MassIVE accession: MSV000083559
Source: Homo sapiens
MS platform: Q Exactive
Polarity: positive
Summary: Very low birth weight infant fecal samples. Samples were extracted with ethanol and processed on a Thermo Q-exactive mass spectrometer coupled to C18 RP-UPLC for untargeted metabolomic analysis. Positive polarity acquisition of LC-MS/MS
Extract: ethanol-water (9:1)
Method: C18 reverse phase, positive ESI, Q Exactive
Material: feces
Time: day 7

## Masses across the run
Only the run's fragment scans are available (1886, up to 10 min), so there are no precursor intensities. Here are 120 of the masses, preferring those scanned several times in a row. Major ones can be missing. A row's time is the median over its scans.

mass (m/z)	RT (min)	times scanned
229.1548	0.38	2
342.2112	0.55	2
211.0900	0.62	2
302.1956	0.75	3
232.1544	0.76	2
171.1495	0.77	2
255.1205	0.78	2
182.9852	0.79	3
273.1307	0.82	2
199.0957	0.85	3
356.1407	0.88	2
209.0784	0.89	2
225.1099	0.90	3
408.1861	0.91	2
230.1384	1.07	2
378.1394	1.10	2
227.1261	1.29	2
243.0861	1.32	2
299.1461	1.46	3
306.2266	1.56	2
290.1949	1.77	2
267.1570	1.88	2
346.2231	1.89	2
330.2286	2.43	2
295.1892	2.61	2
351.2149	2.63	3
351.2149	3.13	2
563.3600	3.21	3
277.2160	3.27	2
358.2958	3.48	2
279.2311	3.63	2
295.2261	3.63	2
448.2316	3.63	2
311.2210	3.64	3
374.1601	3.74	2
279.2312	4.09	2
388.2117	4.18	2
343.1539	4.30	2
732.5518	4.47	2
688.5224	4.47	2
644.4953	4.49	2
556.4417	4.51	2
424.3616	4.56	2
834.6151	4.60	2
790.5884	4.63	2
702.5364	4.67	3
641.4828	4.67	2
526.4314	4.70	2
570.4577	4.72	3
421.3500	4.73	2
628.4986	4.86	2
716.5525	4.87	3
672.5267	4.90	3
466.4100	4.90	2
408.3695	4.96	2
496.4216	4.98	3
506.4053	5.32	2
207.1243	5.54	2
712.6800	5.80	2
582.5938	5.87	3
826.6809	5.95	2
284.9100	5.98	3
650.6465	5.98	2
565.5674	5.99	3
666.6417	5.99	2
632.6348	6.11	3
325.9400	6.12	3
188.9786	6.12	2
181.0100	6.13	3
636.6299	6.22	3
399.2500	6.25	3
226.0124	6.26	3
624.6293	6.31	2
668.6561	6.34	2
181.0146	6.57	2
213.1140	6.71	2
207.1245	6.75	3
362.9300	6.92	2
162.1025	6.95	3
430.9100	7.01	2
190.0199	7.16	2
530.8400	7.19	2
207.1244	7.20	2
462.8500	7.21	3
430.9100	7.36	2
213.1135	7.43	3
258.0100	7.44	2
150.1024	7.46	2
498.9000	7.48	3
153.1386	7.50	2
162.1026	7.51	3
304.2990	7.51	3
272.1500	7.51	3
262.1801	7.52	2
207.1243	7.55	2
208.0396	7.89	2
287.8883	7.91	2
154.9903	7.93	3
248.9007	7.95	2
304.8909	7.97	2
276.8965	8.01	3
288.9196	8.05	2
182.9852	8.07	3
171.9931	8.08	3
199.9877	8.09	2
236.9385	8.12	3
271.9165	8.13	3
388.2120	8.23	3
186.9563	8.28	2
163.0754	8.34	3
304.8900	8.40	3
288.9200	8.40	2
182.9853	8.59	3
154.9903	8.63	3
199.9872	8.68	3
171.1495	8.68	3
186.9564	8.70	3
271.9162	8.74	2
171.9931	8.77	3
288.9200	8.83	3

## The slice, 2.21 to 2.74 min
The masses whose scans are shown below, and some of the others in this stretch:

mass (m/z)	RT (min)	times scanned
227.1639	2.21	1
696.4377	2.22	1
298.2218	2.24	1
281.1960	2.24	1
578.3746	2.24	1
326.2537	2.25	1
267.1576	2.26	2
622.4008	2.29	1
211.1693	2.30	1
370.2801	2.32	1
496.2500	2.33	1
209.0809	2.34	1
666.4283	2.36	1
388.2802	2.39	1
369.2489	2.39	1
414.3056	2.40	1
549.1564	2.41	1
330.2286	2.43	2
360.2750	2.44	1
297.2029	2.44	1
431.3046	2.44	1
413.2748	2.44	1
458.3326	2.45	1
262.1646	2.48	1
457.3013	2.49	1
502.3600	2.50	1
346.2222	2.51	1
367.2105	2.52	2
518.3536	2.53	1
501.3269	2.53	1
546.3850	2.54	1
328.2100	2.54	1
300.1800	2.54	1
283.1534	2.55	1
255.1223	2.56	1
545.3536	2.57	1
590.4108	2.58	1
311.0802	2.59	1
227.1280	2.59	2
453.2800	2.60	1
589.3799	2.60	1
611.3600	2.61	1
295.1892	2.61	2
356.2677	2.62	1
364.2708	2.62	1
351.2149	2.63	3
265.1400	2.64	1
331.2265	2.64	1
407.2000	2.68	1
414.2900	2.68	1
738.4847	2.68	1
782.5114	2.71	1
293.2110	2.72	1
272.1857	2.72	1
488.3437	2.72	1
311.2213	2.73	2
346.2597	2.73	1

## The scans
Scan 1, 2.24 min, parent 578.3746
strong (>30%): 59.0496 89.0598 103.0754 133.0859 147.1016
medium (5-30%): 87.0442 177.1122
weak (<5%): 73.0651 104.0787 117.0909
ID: Fragment formulas: 177.1122 C8H17O4+, 147.1016 C7H15O3+, 133.0859 C6H13O3+, 103.0754 C5H11O2+, 89.0598 C4H9O2+, 59.0496 C3H7O+. Likely COCCOCCOCCOCCOCCOCCOCCOCCOCCOCCOCCOCCO (C25H52O13, [M+NH4]+).
Possible structures for C25H52O13 [M+NH4]+ (probability): 0.73 COCCOCCOCCOCCOCCOCCOCCOCCOCCOCCOCCOCCO | 0.27 not listed

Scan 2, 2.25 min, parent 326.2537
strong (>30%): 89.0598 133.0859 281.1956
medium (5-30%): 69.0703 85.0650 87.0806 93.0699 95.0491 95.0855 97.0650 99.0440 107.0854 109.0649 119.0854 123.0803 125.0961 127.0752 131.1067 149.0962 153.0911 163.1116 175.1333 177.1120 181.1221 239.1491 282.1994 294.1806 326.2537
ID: Neutral losses: C2H7N to 281.1956. Likely formula C15H32O6 ([M+NH4]+, ion C15H36NO6+).

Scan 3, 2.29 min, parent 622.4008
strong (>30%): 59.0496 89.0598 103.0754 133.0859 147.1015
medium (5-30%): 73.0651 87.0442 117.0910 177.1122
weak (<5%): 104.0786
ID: Peaks explained: 133.0859 C6H13O3+, 103.0754 C5H11O2+, 89.0598 C4H9O2+, 59.0496 C3H7O+. [M+NH4]+ of C27H56O14; best candidate, uncertain: COCCOCCOCCOCCOCCOCCOCCOCCOCCOCCOCCOCCOCCO. Likely class: Organooxygen compounds.
Possible structures for C27H56O14 [M+NH4]+ (probability): 0.65 COCCOCCOCCOCCOCCOCCOCCOCCOCCOCCOCCOCCOCCO | 0.35 not listed

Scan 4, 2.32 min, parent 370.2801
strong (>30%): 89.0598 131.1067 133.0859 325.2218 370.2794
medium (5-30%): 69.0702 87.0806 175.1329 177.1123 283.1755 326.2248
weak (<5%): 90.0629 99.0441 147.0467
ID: Neutral losses: C2H7N to 325.2218. Ion formula probably C17H40NO7+.

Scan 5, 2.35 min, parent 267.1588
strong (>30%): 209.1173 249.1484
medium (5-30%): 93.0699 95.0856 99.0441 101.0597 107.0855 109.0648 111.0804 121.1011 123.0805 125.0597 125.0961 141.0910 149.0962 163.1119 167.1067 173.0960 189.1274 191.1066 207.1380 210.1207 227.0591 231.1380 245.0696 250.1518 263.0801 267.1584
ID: Ion formula C15H23O4+; adduct and structure open.

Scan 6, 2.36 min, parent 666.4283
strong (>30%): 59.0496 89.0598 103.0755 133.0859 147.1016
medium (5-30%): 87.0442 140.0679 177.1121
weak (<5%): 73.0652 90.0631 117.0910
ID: [M+NH4]+ of C29H60O15; best candidate, uncertain: COCCOCCOCCOCCOCCOCCOCCOCCOCCOCCOCCOCCOCCOCCO.
Possible structures for C29H60O15 [M+NH4]+ (probability): 0.70 COCCOCCOCCOCCOCCOCCOCCOCCOCCOCCOCCOCCOCCOCCO | 0.30 not listed

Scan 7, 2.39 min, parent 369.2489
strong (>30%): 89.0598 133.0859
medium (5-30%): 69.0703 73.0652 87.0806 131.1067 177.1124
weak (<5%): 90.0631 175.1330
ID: Fragment formulas: 133.0859 C6H13O3+, 89.0598 C4H9O2+, 87.0806 C5H11O+. Ion formula C17H37O8+; adduct and structure open.

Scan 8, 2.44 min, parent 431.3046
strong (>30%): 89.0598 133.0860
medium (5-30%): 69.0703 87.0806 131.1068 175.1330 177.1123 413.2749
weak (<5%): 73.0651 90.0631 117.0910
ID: By mass alone: 89.0598 C4H9O2+, 69.0703 C5H9+.

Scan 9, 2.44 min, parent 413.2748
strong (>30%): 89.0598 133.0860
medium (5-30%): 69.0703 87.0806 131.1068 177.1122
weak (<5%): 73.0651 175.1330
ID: Likely formula C19H40O9 ([M+H]+, ion C19H41O9+).
Possible structures for C19H40O9 [M+H]+ (probability): 0.11 CCCOCCOCCOCCOCCOCCOCCOCCOCCO | 0.04 CC(C)OCCOCCOCCOCCOCCOCCOCCOCCO | 0.85 not listed

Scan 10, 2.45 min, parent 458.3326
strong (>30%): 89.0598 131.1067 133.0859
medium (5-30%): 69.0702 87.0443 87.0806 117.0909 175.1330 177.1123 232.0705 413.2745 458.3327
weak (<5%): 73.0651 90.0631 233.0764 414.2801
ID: Neutral losses: C2H7N to 413.2745. By mass alone: 89.0598 C4H9O2+, 87.0443 C4H7O2+, 69.0702 C5H9+.

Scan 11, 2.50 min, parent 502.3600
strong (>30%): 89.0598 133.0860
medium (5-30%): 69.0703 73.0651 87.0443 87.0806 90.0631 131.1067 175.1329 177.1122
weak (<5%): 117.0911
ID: By mass alone: 89.0598 C4H9O2+, 87.0443 C4H7O2+, 69.0703 C5H9+.

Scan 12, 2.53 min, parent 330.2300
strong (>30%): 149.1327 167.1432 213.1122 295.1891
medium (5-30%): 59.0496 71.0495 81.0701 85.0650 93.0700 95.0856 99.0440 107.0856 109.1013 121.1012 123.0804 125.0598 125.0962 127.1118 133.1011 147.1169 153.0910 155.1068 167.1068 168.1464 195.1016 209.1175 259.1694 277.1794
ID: Likely formula C17H28O5 ([M+NH4]+, ion C17H32NO5+).

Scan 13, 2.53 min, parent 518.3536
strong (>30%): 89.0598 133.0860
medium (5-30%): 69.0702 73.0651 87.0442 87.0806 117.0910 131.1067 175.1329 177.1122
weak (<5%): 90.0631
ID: Assigned product ions: 177.1122 C8H17O4+, 175.1329 C9H19O3+, 133.0860 C6H13O3+, 131.1067 C7H15O2+, 89.0598 C4H9O2+, 87.0806 C5H11O+. Level 3: related to the [M+NH4]+ ion of undecaethylene glycol, OCCOCCOCCOCCOCCOCCOCCOCCOCCOCCOCCO, with +CH2 -O (-1.9793 Da). That gives C23H48O11 ([M+NH4]+). The formula is firmer than the structure.

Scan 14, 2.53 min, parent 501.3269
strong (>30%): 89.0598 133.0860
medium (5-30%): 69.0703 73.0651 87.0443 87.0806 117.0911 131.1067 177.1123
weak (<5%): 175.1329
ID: Appears at about the same time as scan 13, and the two masses fit one molecule, C23H48O11, as [M+NH4]+ there and [M+H]+ here. The ion is then C23H49O11+.

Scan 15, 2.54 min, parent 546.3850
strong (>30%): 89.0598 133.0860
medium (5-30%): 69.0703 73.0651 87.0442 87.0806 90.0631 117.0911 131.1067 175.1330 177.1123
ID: Likely formula C25H52O11 ([M+NH4]+, ion C25H56NO11+).
Possible structures for C25H52O11 [M+NH4]+ (probability): 0.11 CC(CO)OCC(C)OCC(C)OCC(C)OCC(C)OCCOCCOCCOCCOCCO (in silico) | 0.05 CC(O)COC(C)COC(C)COC(C)COC(C)COCCOCCOCCOCCOCCO (in silico) | 0.84 not listed

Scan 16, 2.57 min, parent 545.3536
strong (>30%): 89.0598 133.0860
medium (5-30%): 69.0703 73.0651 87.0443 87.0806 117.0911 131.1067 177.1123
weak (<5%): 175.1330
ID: Ion formula C25H53O12+; adduct and structure open.

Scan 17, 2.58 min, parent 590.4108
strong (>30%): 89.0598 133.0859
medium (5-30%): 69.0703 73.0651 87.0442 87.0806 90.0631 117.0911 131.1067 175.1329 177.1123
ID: Likely formula C27H56O12 ([M+NH4]+, ion C27H60NO12+). Likely class: Organooxygen compounds.
Possible structures for C27H56O12 [M+NH4]+ (probability): 0.13 CC(CO)OCC(C)OCC(C)OCC(C)OCC(C)OCCOCCOCCOCCOCCOCCO (in silico) | 0.07 CCC(C)COCCOCCOCCOCCOCCOCCOCCOCCOCCOCCOCCO | 0.03 CCCCCOCCOCCOCCOCCOCCOCCOCCOCCOCCOCCOCCO | 0.77 not listed

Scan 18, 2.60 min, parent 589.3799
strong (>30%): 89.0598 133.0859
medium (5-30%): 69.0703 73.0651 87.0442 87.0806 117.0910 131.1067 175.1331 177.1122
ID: Ion formula probably C27H57O13+. This ion alone may not settle the call.

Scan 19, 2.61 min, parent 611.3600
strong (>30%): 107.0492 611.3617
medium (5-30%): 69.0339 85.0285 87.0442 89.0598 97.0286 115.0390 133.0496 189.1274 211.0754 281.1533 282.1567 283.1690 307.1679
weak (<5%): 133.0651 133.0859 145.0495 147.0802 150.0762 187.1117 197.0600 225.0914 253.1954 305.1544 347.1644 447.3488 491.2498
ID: Likely formula C27H56O13 ([M+Na]+, ion C27H56NaO13+). Likely class: Organooxygen compounds. This ion alone may not settle the call.

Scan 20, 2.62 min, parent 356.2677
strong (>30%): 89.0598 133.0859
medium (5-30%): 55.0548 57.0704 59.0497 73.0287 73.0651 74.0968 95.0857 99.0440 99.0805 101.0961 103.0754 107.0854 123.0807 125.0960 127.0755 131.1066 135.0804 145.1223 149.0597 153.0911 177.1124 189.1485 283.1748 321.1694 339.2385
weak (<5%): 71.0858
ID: By mass alone: 89.0598 C4H9O2+, 74.0968 C4H12N+, 59.0497 C3H7O+, 57.0704 C4H9+, 55.0548 C4H7+.

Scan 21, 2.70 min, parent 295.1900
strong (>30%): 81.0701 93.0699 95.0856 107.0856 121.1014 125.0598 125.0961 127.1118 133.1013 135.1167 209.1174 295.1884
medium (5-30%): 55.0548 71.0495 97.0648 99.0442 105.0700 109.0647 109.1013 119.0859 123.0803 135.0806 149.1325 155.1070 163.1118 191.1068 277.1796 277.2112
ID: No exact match. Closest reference: FA 18:3;O2 ([M+H-H2O]+ 293.2111), shifted by +1.9793 (+O -CH2). That gives C17H27O4+. The scaffold is a hypothesis.

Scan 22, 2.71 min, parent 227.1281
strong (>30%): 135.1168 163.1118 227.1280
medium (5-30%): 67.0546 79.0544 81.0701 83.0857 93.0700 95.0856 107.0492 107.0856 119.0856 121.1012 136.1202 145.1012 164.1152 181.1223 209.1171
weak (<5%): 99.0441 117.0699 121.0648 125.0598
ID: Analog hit: Dodecanedioic acid | O=C(O)CCCCCCCCCCC(=O)O | [M+H]+ | delta -4.0313 | -H4. That gives C12H18O4 ([M+H]+). The scaffold is a hypothesis.

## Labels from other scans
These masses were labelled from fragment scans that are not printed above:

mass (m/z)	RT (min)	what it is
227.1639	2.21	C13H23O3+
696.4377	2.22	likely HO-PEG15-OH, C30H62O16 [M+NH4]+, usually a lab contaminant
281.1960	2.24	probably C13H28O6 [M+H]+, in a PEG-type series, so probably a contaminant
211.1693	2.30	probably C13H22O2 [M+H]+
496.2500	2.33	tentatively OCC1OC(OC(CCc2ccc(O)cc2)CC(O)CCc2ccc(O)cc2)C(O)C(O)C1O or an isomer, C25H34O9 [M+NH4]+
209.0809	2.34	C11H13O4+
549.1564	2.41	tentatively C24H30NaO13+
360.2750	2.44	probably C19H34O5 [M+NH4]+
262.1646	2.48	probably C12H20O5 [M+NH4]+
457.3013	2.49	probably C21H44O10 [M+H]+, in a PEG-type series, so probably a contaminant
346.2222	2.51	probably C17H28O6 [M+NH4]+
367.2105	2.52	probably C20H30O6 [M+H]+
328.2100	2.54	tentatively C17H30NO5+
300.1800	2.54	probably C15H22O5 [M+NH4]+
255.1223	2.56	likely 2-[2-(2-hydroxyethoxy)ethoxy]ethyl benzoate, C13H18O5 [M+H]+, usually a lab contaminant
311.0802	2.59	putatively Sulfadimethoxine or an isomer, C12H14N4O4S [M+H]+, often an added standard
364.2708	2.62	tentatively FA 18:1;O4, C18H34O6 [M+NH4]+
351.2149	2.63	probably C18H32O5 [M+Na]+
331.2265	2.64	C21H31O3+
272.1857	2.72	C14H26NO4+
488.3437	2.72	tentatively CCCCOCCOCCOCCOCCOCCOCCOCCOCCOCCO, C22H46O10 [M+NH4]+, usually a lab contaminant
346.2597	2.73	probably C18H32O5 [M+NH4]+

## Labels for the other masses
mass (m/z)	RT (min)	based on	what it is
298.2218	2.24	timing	probably [M+NH4]+ of the molecule that gives 281.1960 (C13H28O6), in a PEG-type series, so probably a contaminant
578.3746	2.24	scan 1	likely COCCOCCOCCOCCOCCOCCOCCOCCOCCOCCOCCOCCO, C25H52O13 [M+NH4]+, usually a lab contaminant
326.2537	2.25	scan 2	probably C15H32O6 [M+NH4]+, in a PEG-type series, so probably a contaminant
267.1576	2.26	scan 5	C15H23O4+
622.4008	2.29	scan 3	tentatively COCCOCCOCCOCCOCCOCCOCCOCCOCCOCCOCCOCCOCCO, C27H56O14 [M+NH4]+, usually a lab contaminant
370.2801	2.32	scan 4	tentatively C17H40NO7+, in a PEG-type series, so probably a contaminant
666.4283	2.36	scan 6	tentatively COCCOCCOCCOCCOCCOCCOCCOCCOCCOCCOCCOCCOCCOCCO, C29H60O15 [M+NH4]+, usually a lab contaminant
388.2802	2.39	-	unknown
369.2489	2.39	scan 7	C17H37O8+, in a PEG-type series, so probably a contaminant
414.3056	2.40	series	probably an ethoxylated polymer, in a series 44.026 Da apart in neutral mass
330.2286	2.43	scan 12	probably C17H28O5 [M+NH4]+
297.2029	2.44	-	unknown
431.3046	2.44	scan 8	unknown
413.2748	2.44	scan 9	probably C19H40O9 [M+H]+, in a PEG-type series, so probably a contaminant
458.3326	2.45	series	probably an ethoxylated polymer, in a series 44.026 Da apart in neutral mass
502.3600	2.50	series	probably an ethoxylated polymer, in a series 44.026 Da apart in neutral mass
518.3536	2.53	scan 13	probably C23H48O11 [M+NH4]+, in a PEG-type series, so probably a contaminant
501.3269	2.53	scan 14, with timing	probably [M+H]+ of the molecule that gives 518.3536 (C23H48O11), in a PEG-type series, so probably a contaminant
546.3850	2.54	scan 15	probably C25H52O11 [M+NH4]+, in a PEG-type series, so probably a contaminant
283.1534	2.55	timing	probably [M+H]+ of the molecule that gives 300.1800 (C15H22O5)
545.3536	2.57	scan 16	C25H53O12+, in a PEG-type series, so probably a contaminant
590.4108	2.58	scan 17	probably C27H56O12 [M+NH4]+, in a PEG-type series, so probably a contaminant
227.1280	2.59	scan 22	probably C12H18O4 [M+H]+
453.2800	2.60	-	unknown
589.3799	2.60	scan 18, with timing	probably [M+H]+ of the molecule that gives 611.3600 (C27H56O13)
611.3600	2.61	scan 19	probably C27H56O13 [M+Na]+
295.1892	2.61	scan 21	C17H27O4+
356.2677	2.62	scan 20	unknown
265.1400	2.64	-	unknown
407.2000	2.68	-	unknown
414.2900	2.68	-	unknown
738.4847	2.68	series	probably an ethoxylated polymer, in a series 44.026 Da apart in neutral mass
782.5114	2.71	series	probably an ethoxylated polymer, in a series 44.026 Da apart in neutral mass
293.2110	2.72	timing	probably [M+H-2H2O]+ of the molecule that gives 346.2597 (C18H32O5)
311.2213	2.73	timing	probably [M+H-H2O]+ of the molecule that gives 346.2597 (C18H32O5)

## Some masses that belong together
- At 2.24 min, 2 masses probably come from one molecule, C13H28O6, in a PEG-type series, so probably a contaminant: 281.1960 [M+H]+ and 298.2218 [M+NH4]+.
- At 2.53 min, 2 masses probably come from one molecule, C23H48O11, in a PEG-type series, so probably a contaminant: 518.3536 [M+NH4]+ and 501.3269 [M+H]+.
- At 2.54 min, 2 masses probably come from one molecule, C15H22O5: 300.1800 [M+NH4]+ and 283.1534 [M+H]+.
- At 2.61 min, 2 masses probably come from one molecule, C27H56O13: 611.3600 [M+Na]+ and 589.3799 [M+H]+.
- At 2.73 min, 3 masses probably come from one molecule, C18H32O5: 346.2597 [M+NH4]+, 311.2213 [M+H-H2O]+ and 293.2110 [M+H-2H2O]+.